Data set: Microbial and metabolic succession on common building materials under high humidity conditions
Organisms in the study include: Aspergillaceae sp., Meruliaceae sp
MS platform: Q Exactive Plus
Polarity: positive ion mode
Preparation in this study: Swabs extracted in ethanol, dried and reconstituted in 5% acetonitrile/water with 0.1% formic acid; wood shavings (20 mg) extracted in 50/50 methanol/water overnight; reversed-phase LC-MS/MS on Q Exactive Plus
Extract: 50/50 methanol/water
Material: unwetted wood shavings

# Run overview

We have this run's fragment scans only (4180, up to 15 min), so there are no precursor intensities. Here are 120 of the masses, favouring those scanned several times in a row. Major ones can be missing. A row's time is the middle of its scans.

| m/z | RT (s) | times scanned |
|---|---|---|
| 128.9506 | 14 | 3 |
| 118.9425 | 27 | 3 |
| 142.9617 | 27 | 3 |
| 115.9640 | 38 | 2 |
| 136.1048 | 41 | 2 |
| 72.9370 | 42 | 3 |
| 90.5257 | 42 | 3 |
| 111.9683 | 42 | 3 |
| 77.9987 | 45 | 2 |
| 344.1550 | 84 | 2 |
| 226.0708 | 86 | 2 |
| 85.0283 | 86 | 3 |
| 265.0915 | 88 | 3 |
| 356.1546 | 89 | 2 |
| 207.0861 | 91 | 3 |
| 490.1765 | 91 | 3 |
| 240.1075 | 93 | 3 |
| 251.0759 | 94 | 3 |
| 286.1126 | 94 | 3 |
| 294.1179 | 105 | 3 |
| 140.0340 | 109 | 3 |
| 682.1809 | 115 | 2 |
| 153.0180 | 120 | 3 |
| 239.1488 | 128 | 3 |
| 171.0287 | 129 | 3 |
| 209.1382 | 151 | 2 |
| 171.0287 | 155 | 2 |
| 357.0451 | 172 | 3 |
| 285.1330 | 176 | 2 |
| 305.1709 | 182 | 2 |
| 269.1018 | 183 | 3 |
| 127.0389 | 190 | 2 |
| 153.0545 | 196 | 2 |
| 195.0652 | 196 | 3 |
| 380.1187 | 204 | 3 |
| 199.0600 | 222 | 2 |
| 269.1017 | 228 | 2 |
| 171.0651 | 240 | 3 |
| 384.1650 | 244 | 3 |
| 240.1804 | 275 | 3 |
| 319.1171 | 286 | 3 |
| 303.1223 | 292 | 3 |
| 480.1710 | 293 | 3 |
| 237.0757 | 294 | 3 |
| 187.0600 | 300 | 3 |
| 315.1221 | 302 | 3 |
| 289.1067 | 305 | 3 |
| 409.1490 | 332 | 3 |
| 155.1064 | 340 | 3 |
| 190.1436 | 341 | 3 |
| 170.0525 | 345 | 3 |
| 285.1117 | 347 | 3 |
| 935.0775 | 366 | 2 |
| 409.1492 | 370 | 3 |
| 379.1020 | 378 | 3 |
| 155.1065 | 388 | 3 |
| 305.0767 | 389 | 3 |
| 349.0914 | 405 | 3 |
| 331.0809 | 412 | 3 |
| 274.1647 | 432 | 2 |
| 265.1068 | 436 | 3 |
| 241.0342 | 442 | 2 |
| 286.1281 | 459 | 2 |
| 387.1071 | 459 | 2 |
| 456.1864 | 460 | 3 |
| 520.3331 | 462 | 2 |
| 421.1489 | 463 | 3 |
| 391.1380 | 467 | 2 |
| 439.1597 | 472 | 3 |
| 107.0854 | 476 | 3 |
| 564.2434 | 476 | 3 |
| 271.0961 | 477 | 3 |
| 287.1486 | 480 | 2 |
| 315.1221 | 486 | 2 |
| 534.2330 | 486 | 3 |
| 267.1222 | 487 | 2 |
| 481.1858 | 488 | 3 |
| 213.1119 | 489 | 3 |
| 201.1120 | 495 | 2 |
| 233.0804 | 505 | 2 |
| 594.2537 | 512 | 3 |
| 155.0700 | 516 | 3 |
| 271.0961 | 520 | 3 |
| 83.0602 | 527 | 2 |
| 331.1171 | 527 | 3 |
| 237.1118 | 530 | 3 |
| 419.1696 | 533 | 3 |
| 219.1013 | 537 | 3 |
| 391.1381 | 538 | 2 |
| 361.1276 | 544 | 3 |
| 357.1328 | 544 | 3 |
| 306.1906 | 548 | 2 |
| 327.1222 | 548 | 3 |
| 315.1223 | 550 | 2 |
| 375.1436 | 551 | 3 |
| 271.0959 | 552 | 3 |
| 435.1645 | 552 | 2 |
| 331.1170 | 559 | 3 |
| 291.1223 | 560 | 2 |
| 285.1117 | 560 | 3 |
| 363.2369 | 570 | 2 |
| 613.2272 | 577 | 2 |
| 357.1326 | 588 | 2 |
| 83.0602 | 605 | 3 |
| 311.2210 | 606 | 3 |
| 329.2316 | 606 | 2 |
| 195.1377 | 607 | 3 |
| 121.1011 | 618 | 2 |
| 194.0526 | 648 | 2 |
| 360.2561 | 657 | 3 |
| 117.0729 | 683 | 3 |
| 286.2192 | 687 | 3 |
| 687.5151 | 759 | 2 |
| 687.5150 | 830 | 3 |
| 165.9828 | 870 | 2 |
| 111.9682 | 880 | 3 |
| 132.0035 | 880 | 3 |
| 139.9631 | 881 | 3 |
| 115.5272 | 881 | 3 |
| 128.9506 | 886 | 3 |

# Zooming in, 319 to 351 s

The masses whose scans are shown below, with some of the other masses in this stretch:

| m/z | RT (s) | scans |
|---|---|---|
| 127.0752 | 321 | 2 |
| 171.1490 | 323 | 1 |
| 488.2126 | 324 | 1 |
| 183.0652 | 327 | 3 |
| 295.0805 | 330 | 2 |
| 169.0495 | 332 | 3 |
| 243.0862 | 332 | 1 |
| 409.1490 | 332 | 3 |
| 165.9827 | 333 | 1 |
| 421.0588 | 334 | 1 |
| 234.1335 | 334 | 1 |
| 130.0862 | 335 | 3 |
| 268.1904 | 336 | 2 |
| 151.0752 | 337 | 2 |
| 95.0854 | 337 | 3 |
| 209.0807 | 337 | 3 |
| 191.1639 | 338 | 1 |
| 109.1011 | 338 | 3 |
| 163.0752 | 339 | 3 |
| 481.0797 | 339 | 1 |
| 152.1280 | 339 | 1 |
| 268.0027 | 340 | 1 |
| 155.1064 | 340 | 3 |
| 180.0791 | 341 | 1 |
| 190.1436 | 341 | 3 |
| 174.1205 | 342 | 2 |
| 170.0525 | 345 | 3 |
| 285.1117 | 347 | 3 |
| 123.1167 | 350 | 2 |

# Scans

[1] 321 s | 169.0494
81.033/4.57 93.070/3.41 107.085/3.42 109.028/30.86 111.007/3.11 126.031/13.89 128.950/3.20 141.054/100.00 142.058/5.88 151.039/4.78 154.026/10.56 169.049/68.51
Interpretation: Ion C8H9O4+, likely [M+H]+ of C8H8O4; structure open. (p = 0.83).
Peak formulas, by exact mass: 81.033 C5H5O+ loss of C3H4O3; 109.028 C6H5O2+ loss of C2H4O2; 126.031 C6H6O3+•; 141.054 C7H9O3+ loss of CO; 151.039 C8H7O3+ loss of H2O; 154.026 C7H6O4+•; 169.049 C8H9O4+ (precursor)

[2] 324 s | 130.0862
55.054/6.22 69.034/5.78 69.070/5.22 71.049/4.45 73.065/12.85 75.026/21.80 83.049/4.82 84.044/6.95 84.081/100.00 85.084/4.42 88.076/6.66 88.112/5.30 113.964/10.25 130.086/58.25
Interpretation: Ion C6H12NO2+, likely [M+H]+ of C6H11NO2; structure open. (p = 0.98).
Peak formulas, by exact mass: 55.054 C4H7+ loss of C2H5NO2; 69.034 C4H5O+ loss of C2H7NO; 69.070 C5H9+ loss of CH3NO2; 71.049 C4H7O+ loss of C2H5NO; 73.065 C4H9O+ loss of C2H3NO; 83.049 C5H7O+ loss of CH5NO; 84.044 C4H6NO+ loss of C2H6O; 84.081 C5H10N+ loss of CH2O2; 88.076 C4H10NO+ loss of C2H2O; 130.086 C6H12NO2+ (precursor)

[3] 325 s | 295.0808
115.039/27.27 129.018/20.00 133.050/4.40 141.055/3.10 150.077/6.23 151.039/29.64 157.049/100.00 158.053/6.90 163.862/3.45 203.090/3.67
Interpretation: Tentative composition C14H15O7+. (p = 0.89).
Peak formulas, by exact mass: 115.039 C5H7O3+ loss of C9H8O4; 129.018 C5H5O4+ loss of C9H10O3; 133.050 C5H9O4+ loss of C9H6O3; 151.039 C8H7O3+ loss of C6H8O4; 157.049 C7H9O4+ loss of C7H6O3

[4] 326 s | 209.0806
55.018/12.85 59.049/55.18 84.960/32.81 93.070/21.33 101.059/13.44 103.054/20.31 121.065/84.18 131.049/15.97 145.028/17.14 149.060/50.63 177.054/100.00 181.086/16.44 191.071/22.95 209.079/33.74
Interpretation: Ion formula C11H13O4+; adduct and structure open. (p = 1.00).
Peak formulas, by exact mass: 55.018 C3H3O+ loss of C8H10O3; 59.049 C3H7O+ loss of C8H6O3; 93.070 C7H9+ loss of C4H4O4; 101.059 C5H9O2+ loss of C6H4O2; 103.054 C8H7+ loss of C3H6O4; 121.065 C8H9O+ loss of C3H4O3; 131.049 C9H7O+ loss of C2H6O3; 145.028 C9H5O2+; 149.060 C9H9O2+ loss of C2H4O2; 177.054 C10H9O3+ loss of CH4O; 181.086 C10H13O3+ loss of CO; 209.079 C11H13O4+ (precursor)

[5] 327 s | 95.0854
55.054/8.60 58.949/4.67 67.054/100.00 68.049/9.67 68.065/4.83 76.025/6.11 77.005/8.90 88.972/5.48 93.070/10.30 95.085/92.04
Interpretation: Ion formula C7H11+; adduct and structure open. (p = 1.00).
Peak formulas, by exact mass: 55.054 C4H7+ loss of C3H4; 67.054 C5H7+ loss of C2H4; 95.085 C7H11+ (precursor)

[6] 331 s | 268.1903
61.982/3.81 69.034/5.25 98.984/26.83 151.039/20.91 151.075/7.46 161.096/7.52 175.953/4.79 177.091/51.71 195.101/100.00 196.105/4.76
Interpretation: Ion formula C15H26NO3+; adduct and structure open. (p = 0.99).
Peak formulas, by exact mass: 69.034 C4H5O+ loss of C11H21NO2; 151.075 C9H11O2+ loss of C6H15NO; 195.101 C11H15O3+ loss of C4H11N

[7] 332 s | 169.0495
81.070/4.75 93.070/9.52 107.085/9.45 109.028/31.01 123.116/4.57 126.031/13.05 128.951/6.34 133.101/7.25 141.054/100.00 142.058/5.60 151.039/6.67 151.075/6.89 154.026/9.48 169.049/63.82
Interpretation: Ion formula C8H9O4+; adduct and structure open. (p = 1.00).
Peak formulas, by exact mass: 81.070 C6H9+ loss of C2O4; 109.028 C6H5O2+ loss of C2H4O2; 126.031 C6H6O3+•; 141.054 C7H9O3+ loss of CO; 151.039 C8H7O3+ loss of H2O; 169.049 C8H9O4+ (precursor)

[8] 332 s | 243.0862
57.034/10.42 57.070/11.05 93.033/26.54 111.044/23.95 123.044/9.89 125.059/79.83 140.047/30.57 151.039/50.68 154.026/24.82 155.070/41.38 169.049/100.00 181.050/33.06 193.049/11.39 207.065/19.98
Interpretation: Ion C11H15O6+, likely [M+H]+ of C11H14O6; structure open. (p = 0.95). Class: Benzene and substituted derivatives.
Structure candidates for C11H14O6 [M+H]+, most likely first: 4-(1,3-dihydroxypropan-2-yloxy)-3-methoxybenzoic acid, COc1cc(C(=O)O)ccc1OC(CO)CO, p=0.06; 4-(2,3-dihydroxypropoxy)-3-methoxybenzoic acid, COc1cc(C(=O)O)ccc1OCC(O)CO, p=0.04; not listed, p=0.90
Peak formulas, by exact mass: 57.034 C3H5O+ loss of C8H10O5; 57.070 C4H9+ loss of C7H6O6; 93.033 C6H5O+ loss of C5H10O5; 111.044 C6H7O2+ loss of C5H8O4; 123.044 C7H7O2+ loss of C4H8O4; 125.059 C7H9O2+ loss of C4H6O4; 140.047 C7H8O3+•; 151.039 C8H7O3+ loss of C3H8O3; 154.026 C7H6O4+•; 155.070 C8H11O3+ loss of C3H4O3; 169.049 C8H9O4+ loss of C3H6O2; 181.050 C9H9O4+ loss of C2H6O2; 193.049 C10H9O4+; 207.065 C11H11O4+ loss of 2 H2O

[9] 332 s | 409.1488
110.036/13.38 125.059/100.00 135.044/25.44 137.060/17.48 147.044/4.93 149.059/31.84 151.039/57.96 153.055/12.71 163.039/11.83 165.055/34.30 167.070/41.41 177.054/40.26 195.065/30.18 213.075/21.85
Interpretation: Ion C20H25O9+, likely [M+H]+ of C20H24O9; structure open. (p = 0.87).
Structure candidates for C20H24O9 [M+H]+, most likely first: COc1cc(C(=O)C(CO)Oc2ccc(C(O)C(O)CO)cc2OC)ccc1O (in silico), p=0.08; COc1cc(C(O)C(CO)Oc2c(OC)cc(C(=O)CO)cc2OC)ccc1O, p=0.03; not listed, p=0.89
Peak formulas, by exact mass: 110.036 C6H6O2+•; 125.059 C7H9O2+; 135.044 C8H7O2+; 137.060 C8H9O2+; 147.044 C9H7O2+; 149.059 C9H9O2+; 151.039 C8H7O3+; 153.055 C8H9O3+; 163.039 C9H7O3+; 165.055 C9H9O3+; 167.070 C9H11O3+; 177.054 C10H9O3+; 195.065 C10H11O4+; 213.075 C10H13O5+ loss of C10H12O4

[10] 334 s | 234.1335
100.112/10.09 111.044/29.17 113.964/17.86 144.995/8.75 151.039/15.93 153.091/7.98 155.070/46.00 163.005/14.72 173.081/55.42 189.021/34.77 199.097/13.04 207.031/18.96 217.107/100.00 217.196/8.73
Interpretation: Ion formula C10H20NO5+; adduct and structure open. (p = 1.00).
Peak formulas, by exact mass: 111.044 C6H7O2+; 153.091 C9H13O2+; 155.070 C8H11O3+; 173.081 C8H13O4+ loss of C2H7NO; 199.097 C10H15O4+ loss of H2O + NH3; 217.107 C10H17O5+ loss of NH3

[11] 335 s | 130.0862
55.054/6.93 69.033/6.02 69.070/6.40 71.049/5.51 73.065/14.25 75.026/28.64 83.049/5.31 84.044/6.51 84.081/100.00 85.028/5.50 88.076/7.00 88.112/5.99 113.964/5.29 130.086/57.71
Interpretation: Ion C6H12NO2+, likely [M+H]+ of C6H11NO2; structure open. (p = 0.98).
Peak formulas, by exact mass: 55.054 C4H7+ loss of C2H5NO2; 69.033 C4H5O+ loss of C2H7NO; 69.070 C5H9+ loss of CH3NO2; 71.049 C4H7O+ loss of C2H5NO; 73.065 C4H9O+ loss of C2H3NO; 83.049 C5H7O+ loss of CH5NO; 84.044 C4H6NO+ loss of C2H6O; 84.081 C5H10N+ loss of CH2O2; 85.028 C4H5O2+ loss of C2H7N; 88.076 C4H10NO+ loss of C2H2O; 130.086 C6H12NO2+ (precursor)

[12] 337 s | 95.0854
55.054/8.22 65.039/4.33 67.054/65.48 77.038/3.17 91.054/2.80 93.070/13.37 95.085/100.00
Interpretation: Ion formula C7H11+; adduct and structure open. (p = 1.00).
Peak formulas, by exact mass: 55.054 C4H7+ loss of C3H4; 65.039 C5H5+ loss of C2H6; 67.054 C5H7+ loss of C2H4; 95.085 C7H11+ (precursor)

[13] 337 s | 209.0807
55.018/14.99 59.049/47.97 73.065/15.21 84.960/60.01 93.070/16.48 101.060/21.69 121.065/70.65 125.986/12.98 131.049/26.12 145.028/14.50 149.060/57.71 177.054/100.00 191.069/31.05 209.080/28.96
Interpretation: Ion formula C11H13O4+; adduct and structure open. (p = 1.00).
Structure candidates for C11H12O4 [M+H]+, most likely first: Sinapaldehyde, COc1cc(C=CC=O)cc(OC)c1O, p=0.19; Methyl ferulate, COC(=O)C=Cc1ccc(O)c(OC)c1, p=0.06; not listed, p=0.75
Peak formulas, by exact mass: 55.018 C3H3O+ loss of C8H10O3; 59.049 C3H7O+ loss of C8H6O3; 73.065 C4H9O+ loss of C7H4O3; 93.070 C7H9+ loss of C4H4O4; 101.060 C5H9O2+ loss of C6H4O2; 121.065 C8H9O+ loss of C3H4O3; 131.049 C9H7O+ loss of C2H6O3; 145.028 C9H5O2+; 149.060 C9H9O2+ loss of C2H4O2; 177.054 C10H9O3+ loss of CH4O; 191.069 C11H11O3+ loss of H2O; 209.080 C11H13O4+ (precursor)

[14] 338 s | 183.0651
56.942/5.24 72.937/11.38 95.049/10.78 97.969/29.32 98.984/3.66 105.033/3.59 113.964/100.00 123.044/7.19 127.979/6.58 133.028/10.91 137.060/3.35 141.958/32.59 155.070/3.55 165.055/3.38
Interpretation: Ion C9H11O4+, likely [M+H]+ of C9H10O4; structure open. Some main peaks are unassigned, so the spectrum may be mixed.

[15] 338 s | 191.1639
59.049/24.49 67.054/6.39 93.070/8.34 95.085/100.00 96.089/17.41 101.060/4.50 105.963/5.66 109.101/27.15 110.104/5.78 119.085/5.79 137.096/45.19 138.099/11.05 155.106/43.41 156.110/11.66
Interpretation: Tentative composition C10H23O3+. (p = 0.77).
Peak formulas, by exact mass: 59.049 C3H7O+ loss of C7H16O2; 67.054 C5H7+; 93.070 C7H9+; 95.085 C7H11+; 101.060 C5H9O2+; 109.101 C8H13+

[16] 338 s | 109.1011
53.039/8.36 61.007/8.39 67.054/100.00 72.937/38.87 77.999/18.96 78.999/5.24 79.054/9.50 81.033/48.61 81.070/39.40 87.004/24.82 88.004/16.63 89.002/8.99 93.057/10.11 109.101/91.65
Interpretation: Tentative composition C8H13+. Possibly formed in the source.

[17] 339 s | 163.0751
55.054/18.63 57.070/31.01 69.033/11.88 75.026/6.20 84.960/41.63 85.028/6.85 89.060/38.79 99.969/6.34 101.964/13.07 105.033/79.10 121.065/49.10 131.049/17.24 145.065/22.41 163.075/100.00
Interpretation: Ion formula C10H11O2+; adduct and structure open. Possibly formed in the source. (p = 1.00).
Peak formulas, by exact mass: 55.054 C4H7+ loss of C6H4O2; 69.033 C4H5O+ loss of C6H6O; 85.028 C4H5O2+ loss of C6H6; 105.033 C7H5O+ loss of C3H6O; 121.065 C8H9O+ loss of C2H2O; 131.049 C9H7O+ loss of CH4O; 145.065 C10H9O+ loss of H2O; 163.075 C10H11O2+ (precursor)

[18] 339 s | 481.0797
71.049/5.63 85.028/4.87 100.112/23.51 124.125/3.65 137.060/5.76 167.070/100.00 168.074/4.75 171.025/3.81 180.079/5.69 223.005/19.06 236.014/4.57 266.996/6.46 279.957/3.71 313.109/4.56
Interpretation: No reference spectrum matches. Formula: undetermined. Low-mass fragments fit 100.112 C6H14N+, 71.049 C4H7O+.

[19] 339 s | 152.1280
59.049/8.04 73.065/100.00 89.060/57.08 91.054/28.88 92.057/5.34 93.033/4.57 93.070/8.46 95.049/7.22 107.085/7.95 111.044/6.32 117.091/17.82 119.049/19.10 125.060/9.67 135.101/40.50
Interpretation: [M+NH4]+ of C6H14O3; best candidate, uncertain: 2-(2-Ethoxyethoxy)ethanol, CCOCCOCCO. (p = 0.53). Class: Organooxygen compounds.
Structure candidates for C6H14O3 [M+NH4]+, most likely first: 2-(2-Ethoxyethoxy)ethanol, CCOCCOCCO, p=0.53; not listed, p=0.47
Peak formulas, by exact mass: 59.049 C3H7O+; 73.065 C4H9O+; 89.060 C4H9O2+; 117.091 C6H13O2+ loss of H2O + NH3; 135.101 C6H15O3+ loss of NH3

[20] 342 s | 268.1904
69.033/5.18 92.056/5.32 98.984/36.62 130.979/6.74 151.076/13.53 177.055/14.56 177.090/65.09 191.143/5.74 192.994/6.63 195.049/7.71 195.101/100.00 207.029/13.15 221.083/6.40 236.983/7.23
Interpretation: Ion formula C15H26NO3+; adduct and structure open. Some main peaks are unassigned, so the spectrum may be mixed.

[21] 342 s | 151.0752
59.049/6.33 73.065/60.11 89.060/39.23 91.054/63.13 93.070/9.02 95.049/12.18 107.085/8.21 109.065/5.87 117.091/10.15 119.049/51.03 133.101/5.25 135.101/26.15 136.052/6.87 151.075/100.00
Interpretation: Ion formula C9H11O2+; adduct and structure open. (p = 1.00).
Structure candidates, most likely first: 2-Methoxy-4-vinylphenol, C=Cc1ccc(O)c(OC)c1 as [M+H]+, p=0.09; 4-(1-hydroxyethyl)-2-methoxyphenol, COc1cc(C(C)O)ccc1O as [M+H-H2O]+, p=0.08; not listed, p=0.83
Peak formulas, by exact mass: 59.049 C3H7O+ loss of C6H4O; 91.054 C7H7+ loss of C2H4O2; 93.070 C7H9+ loss of C2H2O2; 95.049 C6H7O+ loss of C3H4O; 107.085 C8H11+ loss of CO2; 109.065 C7H9O+ loss of C2H2O; 119.049 C8H7O+ loss of CH4O; 136.052 C8H8O2+•; 151.075 C9H11O2+ (precursor)

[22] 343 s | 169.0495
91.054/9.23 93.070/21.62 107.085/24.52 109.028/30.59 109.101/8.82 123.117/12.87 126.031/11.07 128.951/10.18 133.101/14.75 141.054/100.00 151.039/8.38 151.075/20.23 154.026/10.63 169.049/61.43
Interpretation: Ion C8H9O4+, likely [M+H]+ of C8H8O4; structure open. (p = 0.99).
Structure candidates for C8H8O4 [M+H]+, most likely first: 2,6-Dimethoxyquinone, COC1=CC(=O)C=C(OC)C1=O, p=0.16; 2,5-Dimethoxy-1,4-benzoquinone, COC1=CC(=O)C(OC)=CC1=O, p=0.10; 4,5-dimethoxycyclohexa-3,5-diene-1,2-dione, COC1=CC(=O)C(=O)C=C1OC, p=0.04; 3,5-dimethoxycyclohexa-3,5-diene-1,2-dione, COC1=CC(=O)C(=O)C(OC)=C1, p=0.04; not listed, p=0.66
Peak formulas, by exact mass: 91.054 C7H7+ loss of CH2O4; 109.028 C6H5O2+ loss of C2H4O2; 126.031 C6H6O3+•; 141.054 C7H9O3+ loss of CO; 151.039 C8H7O3+ loss of H2O; 154.026 C7H6O4+•; 169.049 C8H9O4+ (precursor)

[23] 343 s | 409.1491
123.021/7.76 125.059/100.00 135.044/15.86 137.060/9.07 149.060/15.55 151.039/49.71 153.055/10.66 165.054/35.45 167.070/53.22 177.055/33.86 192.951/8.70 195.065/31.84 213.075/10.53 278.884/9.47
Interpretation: Ion C20H25O9+, likely [M+H]+ of C20H24O9; structure open. (p = 0.86).
Structure candidates for C20H24O9 [M+H]+, most likely first: COc1cc(C(=O)C(CO)Oc2ccc(C(O)C(O)CO)cc2OC)ccc1O (in silico), p=0.08; COc1cc(C(O)C(CO)Oc2c(OC)cc(C(=O)CO)cc2OC)ccc1O, p=0.03; not listed, p=0.89
Peak formulas, by exact mass: 125.059 C7H9O2+; 135.044 C8H7O2+; 137.060 C8H9O2+; 149.060 C9H9O2+; 151.039 C8H7O3+; 153.055 C8H9O3+; 165.054 C9H9O3+; 167.070 C9H11O3+; 177.055 C10H9O3+; 195.065 C10H11O4+; 213.075 C10H13O5+ loss of C10H12O4

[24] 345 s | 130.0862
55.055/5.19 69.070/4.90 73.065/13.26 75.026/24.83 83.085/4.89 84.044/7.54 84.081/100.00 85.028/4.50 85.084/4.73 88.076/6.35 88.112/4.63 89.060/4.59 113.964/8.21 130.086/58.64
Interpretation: Ion C6H12NO2+, likely [M+H]+ of C6H11NO2; structure open. (p = 0.98).
Peak formulas, by exact mass: 55.055 C4H7+ loss of C2H5NO2; 69.070 C5H9+ loss of CH3NO2; 73.065 C4H9O+ loss of C2H3NO; 84.044 C4H6NO+ loss of C2H6O; 84.081 C5H10N+ loss of CH2O2; 85.028 C4H5O2+ loss of C2H7N; 88.076 C4H10NO+ loss of C2H2O; 89.060 C4H9O2+ loss of C2H3N; 130.086 C6H12NO2+ (precursor)

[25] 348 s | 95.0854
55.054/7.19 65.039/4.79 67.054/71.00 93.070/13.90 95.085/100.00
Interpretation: Ion formula C7H11+; adduct and structure open. (p = 1.00).
Peak formulas, by exact mass: 55.054 C4H7+ loss of C3H4; 65.039 C5H5+ loss of C2H6; 67.054 C5H7+ loss of C2H4; 95.085 C7H11+ (precursor)

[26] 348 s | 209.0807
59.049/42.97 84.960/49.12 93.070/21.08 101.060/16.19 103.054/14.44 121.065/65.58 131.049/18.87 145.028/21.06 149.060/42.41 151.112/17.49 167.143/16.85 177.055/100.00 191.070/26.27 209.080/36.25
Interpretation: Ion formula C11H13O4+; adduct and structure open. (p = 1.00).
Structure candidates for C11H12O4 [M+H]+, most likely first: Sinapaldehyde, COc1cc(C=CC=O)cc(OC)c1O, p=0.19; Methyl ferulate, COC(=O)C=Cc1ccc(O)c(OC)c1, p=0.06; not listed, p=0.75
Peak formulas, by exact mass: 59.049 C3H7O+ loss of C8H6O3; 93.070 C7H9+ loss of C4H4O4; 101.060 C5H9O2+ loss of C6H4O2; 103.054 C8H7+ loss of C3H6O4; 121.065 C8H9O+ loss of C3H4O3; 131.049 C9H7O+ loss of C2H6O3; 145.028 C9H5O2+; 149.060 C9H9O2+ loss of C2H4O2; 177.055 C10H9O3+ loss of CH4O; 191.070 C11H11O3+ loss of H2O; 209.080 C11H13O4+ (precursor)

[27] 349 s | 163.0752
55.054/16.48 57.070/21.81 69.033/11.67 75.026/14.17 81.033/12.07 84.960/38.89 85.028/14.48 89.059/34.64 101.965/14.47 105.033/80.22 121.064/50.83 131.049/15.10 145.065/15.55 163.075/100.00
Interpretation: Ion formula C10H11O2+; adduct and structure open. Possibly formed in the source. (p = 1.00).
Peak formulas, by exact mass: 55.054 C4H7+ loss of C6H4O2; 69.033 C4H5O+ loss of C6H6O; 81.033 C5H5O+ loss of C5H6O; 85.028 C4H5O2+ loss of C6H6; 105.033 C7H5O+ loss of C3H6O; 121.064 C8H9O+ loss of C2H2O; 131.049 C9H7O+ loss of CH4O; 145.065 C10H9O+ loss of H2O; 163.075 C10H11O2+ (precursor)

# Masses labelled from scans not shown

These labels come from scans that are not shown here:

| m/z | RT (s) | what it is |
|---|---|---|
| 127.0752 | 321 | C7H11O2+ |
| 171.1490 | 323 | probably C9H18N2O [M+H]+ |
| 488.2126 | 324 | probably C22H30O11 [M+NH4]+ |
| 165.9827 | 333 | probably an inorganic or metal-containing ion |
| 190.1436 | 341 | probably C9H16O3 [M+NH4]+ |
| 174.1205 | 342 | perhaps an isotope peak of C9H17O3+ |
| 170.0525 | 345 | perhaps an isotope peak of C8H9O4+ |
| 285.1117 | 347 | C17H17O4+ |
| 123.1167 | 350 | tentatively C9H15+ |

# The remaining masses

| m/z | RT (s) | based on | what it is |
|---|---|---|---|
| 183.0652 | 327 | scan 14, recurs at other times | probably C9H10O4 [M+H]+ (the spectrum may be mixed) (perhaps background, or a peak's tail) |
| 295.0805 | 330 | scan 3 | tentatively C14H15O7+ |
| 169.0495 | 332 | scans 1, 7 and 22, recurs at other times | probably C8H8O4 [M+H]+ (perhaps background, or a peak's tail) |
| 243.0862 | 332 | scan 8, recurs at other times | probably C11H14O6 [M+H]+ (perhaps background, or a peak's tail) |
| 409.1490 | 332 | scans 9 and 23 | probably C20H24O9 [M+H]+ |
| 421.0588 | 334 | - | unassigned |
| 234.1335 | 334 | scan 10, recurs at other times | C10H20NO5+ (perhaps background, or a peak's tail) |
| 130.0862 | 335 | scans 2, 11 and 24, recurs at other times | probably C6H11NO2 [M+H]+ (perhaps background, or a peak's tail) |
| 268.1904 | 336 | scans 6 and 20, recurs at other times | C15H26NO3+ (perhaps background, or a peak's tail) |
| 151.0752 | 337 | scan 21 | C9H11O2+ |
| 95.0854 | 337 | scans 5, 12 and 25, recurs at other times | C7H11+ (perhaps background, or a peak's tail) |
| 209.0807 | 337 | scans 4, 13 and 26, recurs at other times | C11H13O4+ (perhaps background, or a peak's tail) |
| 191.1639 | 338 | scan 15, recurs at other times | tentatively C10H23O3+ (perhaps background, or a peak's tail) |
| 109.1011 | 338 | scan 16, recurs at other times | tentatively C8H13+ (perhaps background, or a peak's tail) |
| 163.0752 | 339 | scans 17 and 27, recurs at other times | C10H11O2+ (perhaps background, or a peak's tail) |
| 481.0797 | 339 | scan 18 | unassigned |
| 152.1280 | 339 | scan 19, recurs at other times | tentatively 2-(2-Ethoxyethoxy)ethanol, C6H14O3 [M+NH4]+, usually a lab contaminant (perhaps background, or a peak's tail) |
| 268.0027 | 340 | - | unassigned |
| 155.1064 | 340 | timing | probably [M+H-H2O]+ of the molecule that gives 190.1436 (C9H16O3) |
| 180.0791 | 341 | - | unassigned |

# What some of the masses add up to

- At 341 s, 2 masses probably come from one molecule, C9H16O3: 190.1436 [M+NH4]+ and 155.1064 [M+H-H2O]+.